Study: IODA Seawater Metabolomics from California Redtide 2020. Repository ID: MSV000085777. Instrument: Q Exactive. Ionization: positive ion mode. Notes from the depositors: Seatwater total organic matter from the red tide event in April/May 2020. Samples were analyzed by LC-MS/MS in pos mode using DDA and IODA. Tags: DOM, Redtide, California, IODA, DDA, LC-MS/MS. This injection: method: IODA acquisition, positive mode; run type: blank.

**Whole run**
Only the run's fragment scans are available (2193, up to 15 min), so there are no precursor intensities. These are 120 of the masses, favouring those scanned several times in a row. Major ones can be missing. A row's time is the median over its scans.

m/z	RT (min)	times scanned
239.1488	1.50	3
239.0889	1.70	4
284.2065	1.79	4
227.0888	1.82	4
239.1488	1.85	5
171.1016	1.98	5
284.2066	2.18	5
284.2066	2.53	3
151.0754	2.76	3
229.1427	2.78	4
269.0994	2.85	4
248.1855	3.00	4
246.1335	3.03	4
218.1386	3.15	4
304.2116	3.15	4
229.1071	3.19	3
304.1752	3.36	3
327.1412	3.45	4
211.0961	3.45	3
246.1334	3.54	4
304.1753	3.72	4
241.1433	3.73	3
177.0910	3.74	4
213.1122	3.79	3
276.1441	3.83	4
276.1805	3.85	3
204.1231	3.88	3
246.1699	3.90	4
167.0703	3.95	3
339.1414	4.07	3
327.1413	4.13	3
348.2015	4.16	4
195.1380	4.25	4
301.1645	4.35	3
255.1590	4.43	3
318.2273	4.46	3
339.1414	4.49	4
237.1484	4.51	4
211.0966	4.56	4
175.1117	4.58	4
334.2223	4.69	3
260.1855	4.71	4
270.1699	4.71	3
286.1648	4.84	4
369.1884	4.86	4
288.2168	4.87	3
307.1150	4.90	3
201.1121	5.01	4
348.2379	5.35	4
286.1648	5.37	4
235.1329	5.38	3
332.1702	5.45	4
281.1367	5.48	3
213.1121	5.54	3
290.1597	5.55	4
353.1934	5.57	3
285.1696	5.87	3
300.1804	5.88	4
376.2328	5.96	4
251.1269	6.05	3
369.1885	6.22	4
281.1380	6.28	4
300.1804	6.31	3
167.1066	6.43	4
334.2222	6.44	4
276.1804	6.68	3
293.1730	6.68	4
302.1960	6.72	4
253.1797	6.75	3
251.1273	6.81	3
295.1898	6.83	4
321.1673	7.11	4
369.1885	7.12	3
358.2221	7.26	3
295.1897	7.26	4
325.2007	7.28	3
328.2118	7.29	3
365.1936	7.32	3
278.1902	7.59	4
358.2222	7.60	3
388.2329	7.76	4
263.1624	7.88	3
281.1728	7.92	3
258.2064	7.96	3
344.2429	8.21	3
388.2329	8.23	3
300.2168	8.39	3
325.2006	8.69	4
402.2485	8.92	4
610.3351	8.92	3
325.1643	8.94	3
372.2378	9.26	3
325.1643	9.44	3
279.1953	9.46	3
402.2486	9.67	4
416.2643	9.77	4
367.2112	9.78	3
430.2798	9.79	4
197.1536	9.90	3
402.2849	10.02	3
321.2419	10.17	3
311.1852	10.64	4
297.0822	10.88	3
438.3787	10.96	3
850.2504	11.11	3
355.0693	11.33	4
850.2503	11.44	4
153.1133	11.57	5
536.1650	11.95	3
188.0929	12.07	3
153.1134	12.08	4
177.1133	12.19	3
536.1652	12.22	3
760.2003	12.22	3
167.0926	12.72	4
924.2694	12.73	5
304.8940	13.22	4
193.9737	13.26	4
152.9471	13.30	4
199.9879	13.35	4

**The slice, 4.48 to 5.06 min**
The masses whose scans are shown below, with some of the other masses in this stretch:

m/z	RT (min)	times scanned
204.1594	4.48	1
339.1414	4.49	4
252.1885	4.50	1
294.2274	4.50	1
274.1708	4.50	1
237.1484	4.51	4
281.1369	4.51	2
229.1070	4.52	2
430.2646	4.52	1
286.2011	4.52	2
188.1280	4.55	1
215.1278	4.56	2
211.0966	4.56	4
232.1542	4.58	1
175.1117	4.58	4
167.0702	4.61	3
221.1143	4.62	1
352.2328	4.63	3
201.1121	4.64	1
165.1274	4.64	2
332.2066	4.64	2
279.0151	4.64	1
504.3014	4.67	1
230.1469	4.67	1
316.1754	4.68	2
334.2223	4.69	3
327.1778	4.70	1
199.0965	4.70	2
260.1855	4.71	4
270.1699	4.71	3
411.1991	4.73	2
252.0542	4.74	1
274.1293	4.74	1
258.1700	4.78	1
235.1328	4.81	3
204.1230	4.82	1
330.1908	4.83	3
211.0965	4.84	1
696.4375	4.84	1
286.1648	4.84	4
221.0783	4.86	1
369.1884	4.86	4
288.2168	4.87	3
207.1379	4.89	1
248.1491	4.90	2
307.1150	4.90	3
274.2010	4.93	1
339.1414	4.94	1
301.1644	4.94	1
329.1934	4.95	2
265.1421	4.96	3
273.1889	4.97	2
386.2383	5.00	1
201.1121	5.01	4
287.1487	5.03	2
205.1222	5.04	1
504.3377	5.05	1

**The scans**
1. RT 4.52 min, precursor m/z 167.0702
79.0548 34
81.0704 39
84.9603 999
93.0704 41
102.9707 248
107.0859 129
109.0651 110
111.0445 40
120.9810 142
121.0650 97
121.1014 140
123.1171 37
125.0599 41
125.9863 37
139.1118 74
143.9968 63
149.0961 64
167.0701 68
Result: Likely formula C9H10O3 ([M+H]+, ion C9H11O3+). Some main peaks are unassigned, so the spectrum may be mixed.

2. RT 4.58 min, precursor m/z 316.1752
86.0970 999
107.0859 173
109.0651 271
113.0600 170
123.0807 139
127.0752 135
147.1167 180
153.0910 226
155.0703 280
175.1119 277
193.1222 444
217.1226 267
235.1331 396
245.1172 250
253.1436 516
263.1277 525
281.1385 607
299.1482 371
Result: Composition C15H26NO6+; not identified further. (p = 1.00).
Fragment ions: 299.1482: C15H23O6+ (NH3 lost) | 281.1385: C15H21O5+ (H2O + NH3 lost) | 263.1277: C15H19O4+ (2 H2O + NH3 lost) | 253.1436: C14H21O4+ (CH5NO2 lost) | 245.1172: C15H17O3+ | 235.1331: C14H19O3+ | 217.1226: C14H17O2+ | 193.1222: C12H17O2+ (C3H9NO4 lost) | 175.1119: C12H15O+ | 155.0703: C8H11O3+ (C7H15NO3 lost) | 153.0910: C9H13O2+ (C6H13NO4 lost) | 147.1167: C11H15+ (C4H11NO6 lost) | 127.0752: C7H11O2+ (C8H15NO4 lost) | 113.0600: C6H9O2+ | 109.0651: C7H9O+ | 107.0859: C8H11+

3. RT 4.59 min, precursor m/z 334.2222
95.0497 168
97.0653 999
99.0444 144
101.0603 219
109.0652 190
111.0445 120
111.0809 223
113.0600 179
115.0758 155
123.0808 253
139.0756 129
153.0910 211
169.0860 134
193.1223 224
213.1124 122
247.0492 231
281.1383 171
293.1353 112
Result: Best ion formula, uncertain: C16H32NO6+. (p = 0.72).
Fragment ions: 169.0860: C9H13O3+ | 153.0910: C9H13O2+ | 139.0756: C8H11O2+ | 115.0758: C6H11O2+ | 113.0600: C6H9O2+ | 111.0809: C7H11O+ | 111.0445: C6H7O2+ | 109.0652: C7H9O+ | 101.0603: C5H9O2+ | 99.0444: C5H7O2+ | 97.0653: C6H9O+ | 95.0497: C6H7O+

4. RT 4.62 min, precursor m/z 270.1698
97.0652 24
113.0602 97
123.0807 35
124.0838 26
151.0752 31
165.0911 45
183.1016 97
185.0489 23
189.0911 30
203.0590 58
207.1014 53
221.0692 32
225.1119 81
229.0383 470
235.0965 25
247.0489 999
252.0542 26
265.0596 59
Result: Best ion formula, uncertain: C14H24NO4+. Some main peaks are unassigned, so the spectrum may be mixed.

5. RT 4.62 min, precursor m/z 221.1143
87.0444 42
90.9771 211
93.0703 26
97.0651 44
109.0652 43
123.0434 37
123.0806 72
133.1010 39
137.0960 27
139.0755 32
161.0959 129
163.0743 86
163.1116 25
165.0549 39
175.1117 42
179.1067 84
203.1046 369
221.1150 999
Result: Likely formula C11H18O3 ([M+Na]+, ion C11H18NaO3+). Another ion of the same compound would help confirm this. (p = 0.81).
Fragment ions: 221.1150: C11H18NaO3+ (precursor) | 203.1046: C11H16NaO2+ (H2O lost) | 179.1067: C11H15O2+ | 163.1116: C11H15O+ | 163.0743: C8H12NaO2+ (C3H6O lost) | 161.0959: C11H13O+ | 139.0755: C8H11O2+ (C3H7NaO lost) | 133.1010: C10H13+ | 123.0434: C7H7O2+ | 109.0652: C7H9O+ (C4H9NaO2 lost) | 97.0651: C6H9O+ (C5H9NaO2 lost) | 93.0703: C7H9+ (C4H9NaO3 lost) | 87.0444: C4H7O2+ (C7H11NaO lost)

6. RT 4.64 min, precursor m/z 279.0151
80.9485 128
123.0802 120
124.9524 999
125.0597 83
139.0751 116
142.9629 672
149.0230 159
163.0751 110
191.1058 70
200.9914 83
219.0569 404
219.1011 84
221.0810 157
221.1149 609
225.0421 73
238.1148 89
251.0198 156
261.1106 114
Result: Precursor loses CO to 251.0198.

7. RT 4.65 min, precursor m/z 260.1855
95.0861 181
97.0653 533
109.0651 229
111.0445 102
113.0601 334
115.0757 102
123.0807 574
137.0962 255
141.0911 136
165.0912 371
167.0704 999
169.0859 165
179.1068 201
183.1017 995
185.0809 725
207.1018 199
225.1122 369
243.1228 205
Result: Likely formula C13H22O4 ([M+NH4]+, ion C13H26NO4+). (p = 0.98).
Fragment ions: 183.1017: C10H15O3+ | 179.1068: C11H15O2+ | 165.0912: C10H13O2+ | 141.0911: C8H13O2+ (C5H13NO2 lost) | 115.0757: C6H11O2+ (C7H15NO2 lost) | 113.0601: C6H9O2+ (C7H17NO2 lost) | 111.0445: C6H7O2+ | 109.0651: C7H9O+ | 97.0653: C6H9O+ (C7H17NO3 lost) | 95.0861: C7H11+ (C6H15NO4 lost)

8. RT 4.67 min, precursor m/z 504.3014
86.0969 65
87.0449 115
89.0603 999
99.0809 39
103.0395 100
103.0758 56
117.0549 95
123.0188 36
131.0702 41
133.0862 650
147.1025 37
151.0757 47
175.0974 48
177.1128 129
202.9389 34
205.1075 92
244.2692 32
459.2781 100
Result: Likely formula C21H42O12 ([M+NH4]+, ion C21H46NO12+). (p = 0.96). Class: Carboxylic acids and derivatives.
Chance of each structure for C21H42O12 [M+NH4]+: 15% O=C(O)CCOCCOCCOCCOCCOCCOCCOCCOCCOCCO | 7% COC(=O)COCCOCCOCCOCCOCCOCCOCCOCCOCCO | 78% not listed
Fragment ions: 205.1075: C9H17O5+ | 177.1128: C8H17O4+ | 175.0974: C8H15O4+ | 151.0757: C9H11O2+ | 133.0862: C6H13O3+ | 131.0702: C6H11O3+ | 117.0549: C5H9O3+ | 103.0758: C5H11O2+ | 103.0395: C4H7O3+ | 89.0603: C4H9O2+ | 87.0449: C4H7O2+

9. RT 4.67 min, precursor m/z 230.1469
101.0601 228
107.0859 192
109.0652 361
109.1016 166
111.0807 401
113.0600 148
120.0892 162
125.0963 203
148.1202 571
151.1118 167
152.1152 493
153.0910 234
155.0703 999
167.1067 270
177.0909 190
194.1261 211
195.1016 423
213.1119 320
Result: Precursor loses 2 H2O to 194.1261.

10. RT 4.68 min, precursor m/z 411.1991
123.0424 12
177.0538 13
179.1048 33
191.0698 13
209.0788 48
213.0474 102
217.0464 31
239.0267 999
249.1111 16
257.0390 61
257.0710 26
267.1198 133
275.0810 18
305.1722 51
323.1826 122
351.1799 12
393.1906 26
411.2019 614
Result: Best ion formula, uncertain: C19H32NaO8+. A better scan would help confirm this. Some main peaks are unassigned, so the spectrum may be mixed.

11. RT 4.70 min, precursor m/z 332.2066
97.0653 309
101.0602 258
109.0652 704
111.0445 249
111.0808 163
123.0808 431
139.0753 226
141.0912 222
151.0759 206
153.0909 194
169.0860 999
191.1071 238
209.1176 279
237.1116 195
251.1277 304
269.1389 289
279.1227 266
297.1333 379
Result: Best ion formula, uncertain: C16H30NO6+. (p = 0.64).
Fragment ions: 269.1389: C14H21O5+ | 251.1277: C14H19O4+ | 237.1116: C13H17O4+ | 169.0860: C9H13O3+ (C7H17NO3 lost) | 153.0909: C9H13O2+ (C7H17NO4 lost) | 151.0759: C9H11O2+ | 141.0912: C8H13O2+ (C8H17NO4 lost) | 139.0753: C8H11O2+ (C8H19NO4 lost) | 111.0808: C7H11O+ | 111.0445: C6H7O2+ | 109.0652: C7H9O+ | 101.0602: C5H9O2+ | 97.0653: C6H9O+

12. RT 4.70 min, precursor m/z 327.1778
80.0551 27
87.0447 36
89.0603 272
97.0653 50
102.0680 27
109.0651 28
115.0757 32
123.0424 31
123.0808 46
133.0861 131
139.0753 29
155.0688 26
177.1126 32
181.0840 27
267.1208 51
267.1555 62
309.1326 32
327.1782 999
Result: Best ion formula, uncertain: C15H28NaO6+. (p = 0.53).
Fragment ions: 327.1782: C15H28NaO6+ (precursor) | 267.1208: C12H20NaO5+ (C3H8O lost) | 181.0840: C8H14NaO3+ (C7H14O3 lost) | 177.1126: C8H17O4+ (C7H11NaO2 lost) | 155.0688: C6H12NaO3+ (C9H16O3 lost) | 139.0753: C8H11O2+ | 133.0861: C6H13O3+ (C9H15NaO3 lost) | 123.0424: C5H8NaO2+ | 115.0757: C6H11O2+ | 109.0651: C7H9O+ | 97.0653: C6H9O+ | 89.0603: C4H9O2+ | 87.0447: C4H7O2+

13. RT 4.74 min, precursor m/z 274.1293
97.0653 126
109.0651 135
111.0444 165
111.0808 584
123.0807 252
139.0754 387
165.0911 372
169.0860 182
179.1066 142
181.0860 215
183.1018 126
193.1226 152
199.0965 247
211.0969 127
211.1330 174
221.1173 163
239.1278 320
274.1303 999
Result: Ranked ion formulas (unconfirmed): C12H20NO6+ 0.75. If C12H20NO6+: fragments: 211.0969 C11H15O4+, 199.0965 C10H15O4+, 183.1018 C10H15O3+, 181.0860 C10H13O3+, 179.1066 C11H15O2+, 169.0860 C9H13O3+, 165.0911 C10H13O2+, 139.0754 C8H11O2+, 111.0808 C7H11O+, 111.0444 C6H7O2+, 109.0651 C7H9O+, 97.0653 C6H9O+.

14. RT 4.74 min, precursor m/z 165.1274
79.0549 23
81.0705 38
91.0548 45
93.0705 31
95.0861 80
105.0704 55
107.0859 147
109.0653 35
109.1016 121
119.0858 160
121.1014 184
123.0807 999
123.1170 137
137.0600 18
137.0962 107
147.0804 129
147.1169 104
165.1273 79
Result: Composition C11H17O+; not identified further. A better scan would help confirm this. (p = 0.97).
Fragment ions: 165.1273: C11H17O+ (precursor) | 147.1169: C11H15+ (H2O lost) | 123.1170: C9H15+ (C2H2O lost) | 119.0858: C9H11+ (C2H6O lost) | 109.1016: C8H13+ (C3H4O lost) | 107.0859: C8H11+ (C3H6O lost) | 105.0704: C8H9+ (C3H8O lost) | 95.0861: C7H11+ (C4H6O lost) | 91.0548: C7H7+ (C4H10O lost)

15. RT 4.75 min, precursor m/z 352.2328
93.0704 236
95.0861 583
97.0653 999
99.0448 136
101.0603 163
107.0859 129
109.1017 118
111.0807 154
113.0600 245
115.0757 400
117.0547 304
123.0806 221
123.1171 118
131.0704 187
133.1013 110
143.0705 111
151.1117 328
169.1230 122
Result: Likely formula C16H30O7 ([M+NH4]+, ion C16H34NO7+). (p = 0.95).
Fragment ions: 169.1230: C10H17O2+ | 151.1117: C10H15O+ | 143.0705: C7H11O3+ | 133.1013: C10H13+ | 131.0704: C6H11O3+ | 123.1171: C9H15+ | 117.0547: C5H9O3+ | 115.0757: C6H11O2+ | 113.0600: C6H9O2+ | 111.0807: C7H11O+ | 109.1017: C8H13+ | 107.0859: C8H11+ | 101.0603: C5H9O2+ | 99.0448: C5H7O2+ | 97.0653: C6H9O+ | 95.0861: C7H11+ | 93.0704: C7H9+

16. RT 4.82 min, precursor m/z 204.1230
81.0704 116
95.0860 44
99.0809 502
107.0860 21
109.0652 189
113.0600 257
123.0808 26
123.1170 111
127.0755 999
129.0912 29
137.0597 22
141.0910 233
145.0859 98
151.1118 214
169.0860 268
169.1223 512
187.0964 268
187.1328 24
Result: Likely formula C9H14O4 ([M+NH4]+, ion C9H18NO4+). (p = 0.95).
Fragment ions: 187.0964: C9H15O4+ (NH3 lost) | 169.0860: C9H13O3+ (H2O + NH3 lost) | 145.0859: C7H13O3+ (C2H5NO lost) | 141.0910: C8H13O2+ (CH5NO2 lost) | 127.0755: C7H11O2+ (C2H7NO2 lost) | 113.0600: C6H9O2+ (C3H9NO2 lost) | 109.0652: C7H9O+ | 99.0809: C6H11O+ (C3H7NO3 lost) | 95.0860: C7H11+ (C2H7NO4 lost) | 81.0704: C6H9+ (C3H9NO4 lost)

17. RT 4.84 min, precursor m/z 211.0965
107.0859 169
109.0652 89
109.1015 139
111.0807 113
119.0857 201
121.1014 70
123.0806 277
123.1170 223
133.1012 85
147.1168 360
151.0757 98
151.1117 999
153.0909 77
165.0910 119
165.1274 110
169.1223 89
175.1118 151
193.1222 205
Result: Composition C11H15O4+; not identified further. (p = 0.99).
Fragment ions: 165.0910: C10H13O2+ (CH2O2 lost) | 153.0909: C9H13O2+ (C2H2O2 lost) | 151.0757: C9H11O2+ (C2H4O2 lost) | 133.1012: C10H13+ (CH2O4 lost) | 123.1170: C9H15+ (C2O4 lost) | 119.0857: C9H11+ (C2H4O4 lost) | 111.0807: C7H11O+ (C4H4O3 lost) | 109.1015: C8H13+ (C3H2O4 lost) | 109.0652: C7H9O+ (C4H6O3 lost) | 107.0859: C8H11+ (C3H4O4 lost)

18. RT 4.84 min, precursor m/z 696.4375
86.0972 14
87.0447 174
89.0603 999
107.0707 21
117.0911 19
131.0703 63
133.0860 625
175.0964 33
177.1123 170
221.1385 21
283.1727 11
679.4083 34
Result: Likely HO-PEG15-OH, OCCOCCOCCOCCOCCOCCOCCOCCOCCOCCOCCOCCOCCOCCOCCO (C30H62O16, [M+NH4]+). (p = 0.89). Class: Organooxygen compounds.
Chance of each structure for C30H62O16 [M+NH4]+: 89% HO-PEG15-OH, OCCOCCOCCOCCOCCOCCOCCOCCOCCOCCOCCOCCOCCOCCOCCO | 11% not listed
Fragment ions: 177.1123: C8H17O4+ | 133.0860: C6H13O3+ | 131.0703: C6H11O3+ | 89.0603: C4H9O2+ | 87.0447: C4H7O2+

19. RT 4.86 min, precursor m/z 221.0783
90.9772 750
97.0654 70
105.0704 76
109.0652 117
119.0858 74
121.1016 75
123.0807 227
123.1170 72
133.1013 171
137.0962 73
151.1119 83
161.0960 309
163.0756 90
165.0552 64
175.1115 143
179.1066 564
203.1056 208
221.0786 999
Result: Best ion formula, uncertain: C10H14NaO4+. Another ion of the same compound would help confirm this.

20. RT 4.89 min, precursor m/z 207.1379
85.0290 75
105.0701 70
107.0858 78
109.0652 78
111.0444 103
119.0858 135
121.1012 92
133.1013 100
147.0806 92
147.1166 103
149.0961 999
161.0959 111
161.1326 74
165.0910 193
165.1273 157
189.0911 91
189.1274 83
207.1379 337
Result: Composition C13H19O2+; not identified further. (p = 1.00).
Fragment ions: 207.1379: C13H19O2+ (precursor) | 189.1274: C13H17O+ (H2O lost) | 165.1273: C11H17O+ (C2H2O lost) | 165.0910: C10H13O2+ (C3H6 lost) | 161.1326: C12H17+ (CH2O2 lost) | 161.0959: C11H13O+ (C2H6O lost) | 149.0961: C10H13O+ (C3H6O lost) | 147.1166: C11H15+ (C2H4O2 lost) | 147.0806: C10H11O+ (C3H8O lost) | 133.1013: C10H13+ (C3H6O2 lost) | 119.0858: C9H11+ (C4H8O2 lost) | 111.0444: C6H7O2+ (C7H12 lost) | 109.0652: C7H9O+ (C6H10O lost) | 107.0858: C8H11+ (C5H8O2 lost) | 105.0701: C8H9+ (C5H10O2 lost) | 85.0290: C4H5O2+ (C9H14 lost)

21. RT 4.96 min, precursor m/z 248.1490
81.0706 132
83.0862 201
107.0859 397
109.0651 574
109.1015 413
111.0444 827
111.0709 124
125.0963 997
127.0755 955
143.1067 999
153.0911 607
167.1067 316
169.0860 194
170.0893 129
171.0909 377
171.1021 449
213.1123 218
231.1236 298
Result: Composition C11H22NO5+; not identified further. (p = 1.00).
Fragment ions: 231.1236: C11H19O5+ (NH3 lost) | 213.1123: C11H17O4+ (H2O + NH3 lost) | 171.1021: C9H15O3+ (C2H7NO2 lost) | 169.0860: C9H13O3+ | 167.1067: C10H15O2+ | 153.0911: C9H13O2+ | 143.1067: C8H15O2+ (C3H7NO3 lost) | 127.0755: C7H11O2+ (C4H11NO3 lost) | 125.0963: C8H13O+ (C3H9NO4 lost) | 111.0444: C6H7O2+ | 109.1015: C8H13+ (C3H9NO5 lost) | 109.0651: C7H9O+ | 107.0859: C8H11+ | 83.0862: C6H11+ (C5H11NO5 lost) | 81.0706: C6H9+ (C5H13NO5 lost)

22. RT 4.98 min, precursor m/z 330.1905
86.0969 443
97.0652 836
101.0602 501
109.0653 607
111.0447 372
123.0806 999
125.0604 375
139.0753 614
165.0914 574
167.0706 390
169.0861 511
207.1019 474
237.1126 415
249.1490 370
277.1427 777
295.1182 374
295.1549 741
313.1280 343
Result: Precursor loses H2O + NH3 to 295.1549. Ranked ion formulas (unconfirmed): C16H28NO6+ 0.84. If C16H28NO6+: fragment formulas: 295.1549 C16H23O5+, 277.1427 C16H21O4+, 249.1490 C15H21O3+, 237.1126 C13H17O4+, 169.0861 C9H13O3+, 167.0706 C9H11O3+, 165.0914 C10H13O2+, 139.0753 C8H11O2+, 125.0604 C7H9O2+, 111.0447 C6H7O2+, 109.0653 C7H9O+, 101.0602 C5H9O2+, 97.0652 C6H9O+.

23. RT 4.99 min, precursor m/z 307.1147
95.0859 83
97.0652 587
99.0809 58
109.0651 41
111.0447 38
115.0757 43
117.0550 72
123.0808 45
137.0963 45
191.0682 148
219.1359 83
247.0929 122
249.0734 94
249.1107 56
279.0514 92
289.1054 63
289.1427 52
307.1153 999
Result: Composition C14H20NaO6+; not identified further. Another ion of the same compound would help confirm this. (p = 0.94).
Fragment ions: 307.1153: C14H20NaO6+ (precursor) | 289.1054: C14H18NaO5+ (H2O lost) | 249.1107: C12H18NaO4+ (C2H2O2 lost) | 249.0734: C11H14NaO5+ (C3H6O lost) | 219.1359: C12H20NaO2+ (C2O4 lost) | 191.0682: C9H12NaO3+ (C5H8O3 lost) | 117.0550: C5H9O3+ (C9H11NaO3 lost) | 115.0757: C6H11O2+ (C8H9NaO4 lost) | 111.0447: C6H7O2+ (C8H13NaO4 lost) | 109.0651: C7H9O+ (C7H11NaO5 lost) | 99.0809: C6H11O+ | 97.0652: C6H9O+ | 95.0859: C7H11+

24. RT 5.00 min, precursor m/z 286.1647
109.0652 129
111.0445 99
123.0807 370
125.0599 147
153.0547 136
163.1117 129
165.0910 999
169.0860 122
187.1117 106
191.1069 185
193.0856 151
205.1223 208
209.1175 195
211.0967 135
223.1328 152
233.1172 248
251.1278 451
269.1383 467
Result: Likely formula C14H20O5 ([M+NH4]+, ion C14H24NO5+). (p = 0.96).
Fragment ions: 269.1383: C14H21O5+ (NH3 lost) | 251.1278: C14H19O4+ (H2O + NH3 lost) | 233.1172: C14H17O3+ (2 H2O + NH3 lost) | 223.1328: C13H19O3+ (CH5NO2 lost) | 211.0967: C11H15O4+ (C3H9NO lost) | 209.1175: C12H17O3+ (C2H7NO2 lost) | 205.1223: C13H17O2+ | 193.0856: C11H13O3+ | 191.1069: C12H15O2+ | 187.1117: C13H15O+ | 169.0860: C9H13O3+ (C5H11NO2 lost) | 165.0910: C10H13O2+ (C4H11NO3 lost) | 163.1117: C11H15O+ (C3H9NO4 lost) | 153.0547: C8H9O3+ (C6H15NO2 lost) | 125.0599: C7H9O2+ (C7H15NO3 lost) | 111.0445: C6H7O2+ (C8H17NO3 lost) | 109.0652: C7H9O+ (C7H15NO4 lost)

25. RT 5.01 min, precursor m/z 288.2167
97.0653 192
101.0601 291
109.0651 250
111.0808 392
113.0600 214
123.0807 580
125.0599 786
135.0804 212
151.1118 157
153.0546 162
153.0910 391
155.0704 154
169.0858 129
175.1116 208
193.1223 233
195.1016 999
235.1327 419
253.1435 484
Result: Best ion formula, uncertain: C15H30NO4+. (p = 0.52).
Fragment ions: 193.1223: C12H17O2+ | 175.1116: C12H15O+ | 155.0704: C8H11O3+ | 153.0910: C9H13O2+ | 153.0546: C8H9O3+ | 151.1118: C10H15O+ | 135.0804: C9H11O+ | 125.0599: C7H9O2+ | 113.0600: C6H9O2+ (C9H21NO2 lost) | 111.0808: C7H11O+ (C8H19NO3 lost) | 109.0651: C7H9O+ | 101.0601: C5H9O2+ (C10H21NO2 lost) | 97.0653: C6H9O+ (C9H21NO3 lost)

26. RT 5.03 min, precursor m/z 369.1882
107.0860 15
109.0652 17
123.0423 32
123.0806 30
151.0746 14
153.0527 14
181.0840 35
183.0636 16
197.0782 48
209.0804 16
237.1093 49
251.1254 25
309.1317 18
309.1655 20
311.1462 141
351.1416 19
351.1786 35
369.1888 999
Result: Likely formula C17H30O7 ([M+Na]+, ion C17H30NaO7+). (p = 0.82).
Fragment ions: 369.1888: C17H30NaO7+ (precursor) | 351.1786: C17H28NaO6+ (H2O lost) | 311.1462: C14H24NaO6+ (C3H6O lost) | 309.1317: C14H22NaO6+ (C3H8O lost) | 251.1254: C12H20NaO4+ (C5H10O3 lost) | 237.1093: C11H18NaO4+ (C6H12O3 lost) | 209.0804: C9H14NaO4+ (C8H16O3 lost) | 197.0782: C8H14NaO4+ (C9H16O3 lost) | 183.0636: C7H12NaO4+ (C10H18O3 lost) | 181.0840: C8H14NaO3+ (C9H16O4 lost) | 153.0527: C6H10NaO3+ | 123.0423: C5H8NaO2+ | 109.0652: C7H9O+ | 107.0860: C8H11+

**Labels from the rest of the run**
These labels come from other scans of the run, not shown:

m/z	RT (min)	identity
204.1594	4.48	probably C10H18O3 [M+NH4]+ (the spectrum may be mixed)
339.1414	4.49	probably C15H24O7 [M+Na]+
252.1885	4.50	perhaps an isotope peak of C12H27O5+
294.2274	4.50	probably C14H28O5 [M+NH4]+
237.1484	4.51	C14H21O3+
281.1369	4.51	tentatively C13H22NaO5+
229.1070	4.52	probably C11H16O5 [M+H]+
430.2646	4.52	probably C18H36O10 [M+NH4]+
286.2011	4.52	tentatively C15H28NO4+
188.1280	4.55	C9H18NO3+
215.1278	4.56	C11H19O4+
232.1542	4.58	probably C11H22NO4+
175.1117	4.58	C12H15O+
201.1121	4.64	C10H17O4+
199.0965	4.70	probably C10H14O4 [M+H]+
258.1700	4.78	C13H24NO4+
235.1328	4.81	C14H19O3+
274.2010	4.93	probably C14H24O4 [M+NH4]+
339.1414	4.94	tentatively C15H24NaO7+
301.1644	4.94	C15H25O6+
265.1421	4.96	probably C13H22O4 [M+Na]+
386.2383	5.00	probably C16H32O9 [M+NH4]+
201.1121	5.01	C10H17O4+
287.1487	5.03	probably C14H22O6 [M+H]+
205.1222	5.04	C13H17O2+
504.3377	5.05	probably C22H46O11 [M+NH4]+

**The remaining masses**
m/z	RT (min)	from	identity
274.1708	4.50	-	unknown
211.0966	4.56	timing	probably [M+H-H2O]+ of the molecule that gives 229.1070 (C11H16O5)
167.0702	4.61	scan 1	probably C9H10O3 [M+H]+ (the spectrum may be mixed)
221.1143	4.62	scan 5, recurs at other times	probably C11H18O3 [M+Na]+ (perhaps background, or a peak's tail)
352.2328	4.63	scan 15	probably C16H30O7 [M+NH4]+
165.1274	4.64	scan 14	probably C11H17O+
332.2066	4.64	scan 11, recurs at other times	tentatively C16H30NO6+ (perhaps background, or a peak's tail)
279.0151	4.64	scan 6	unknown
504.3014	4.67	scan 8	probably C21H42O12 [M+NH4]+
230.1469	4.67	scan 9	unknown
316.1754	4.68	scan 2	C15H26NO6+
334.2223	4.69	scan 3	tentatively C16H32NO6+
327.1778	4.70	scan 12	tentatively C15H28NaO6+
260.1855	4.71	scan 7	probably C13H22O4 [M+NH4]+
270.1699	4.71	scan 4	tentatively C14H24NO4+ (the spectrum may be mixed)
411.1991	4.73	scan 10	tentatively C19H32NaO8+ (the spectrum may be mixed)
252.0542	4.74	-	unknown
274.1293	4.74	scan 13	unknown
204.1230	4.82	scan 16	probably C9H14O4 [M+NH4]+
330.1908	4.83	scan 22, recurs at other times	unknown (perhaps background, or a peak's tail)
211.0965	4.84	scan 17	C11H15O4+
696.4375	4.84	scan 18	likely HO-PEG15-OH, C30H62O16 [M+NH4]+, usually a lab contaminant
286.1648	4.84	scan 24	probably C14H20O5 [M+NH4]+
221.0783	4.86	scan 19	tentatively C10H14NaO4+
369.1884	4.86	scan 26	probably C17H30O7 [M+Na]+
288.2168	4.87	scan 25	tentatively C15H30NO4+
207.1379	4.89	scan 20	C13H19O2+
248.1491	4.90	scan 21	C11H22NO5+
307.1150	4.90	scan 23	probably C14H20NaO6+
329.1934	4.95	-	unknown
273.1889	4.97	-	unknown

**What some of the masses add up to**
- At 4.52 min, 2 masses probably come from one molecule, C11H16O5: 229.1070 [M+H]+ and 211.0966 [M+H-H2O]+.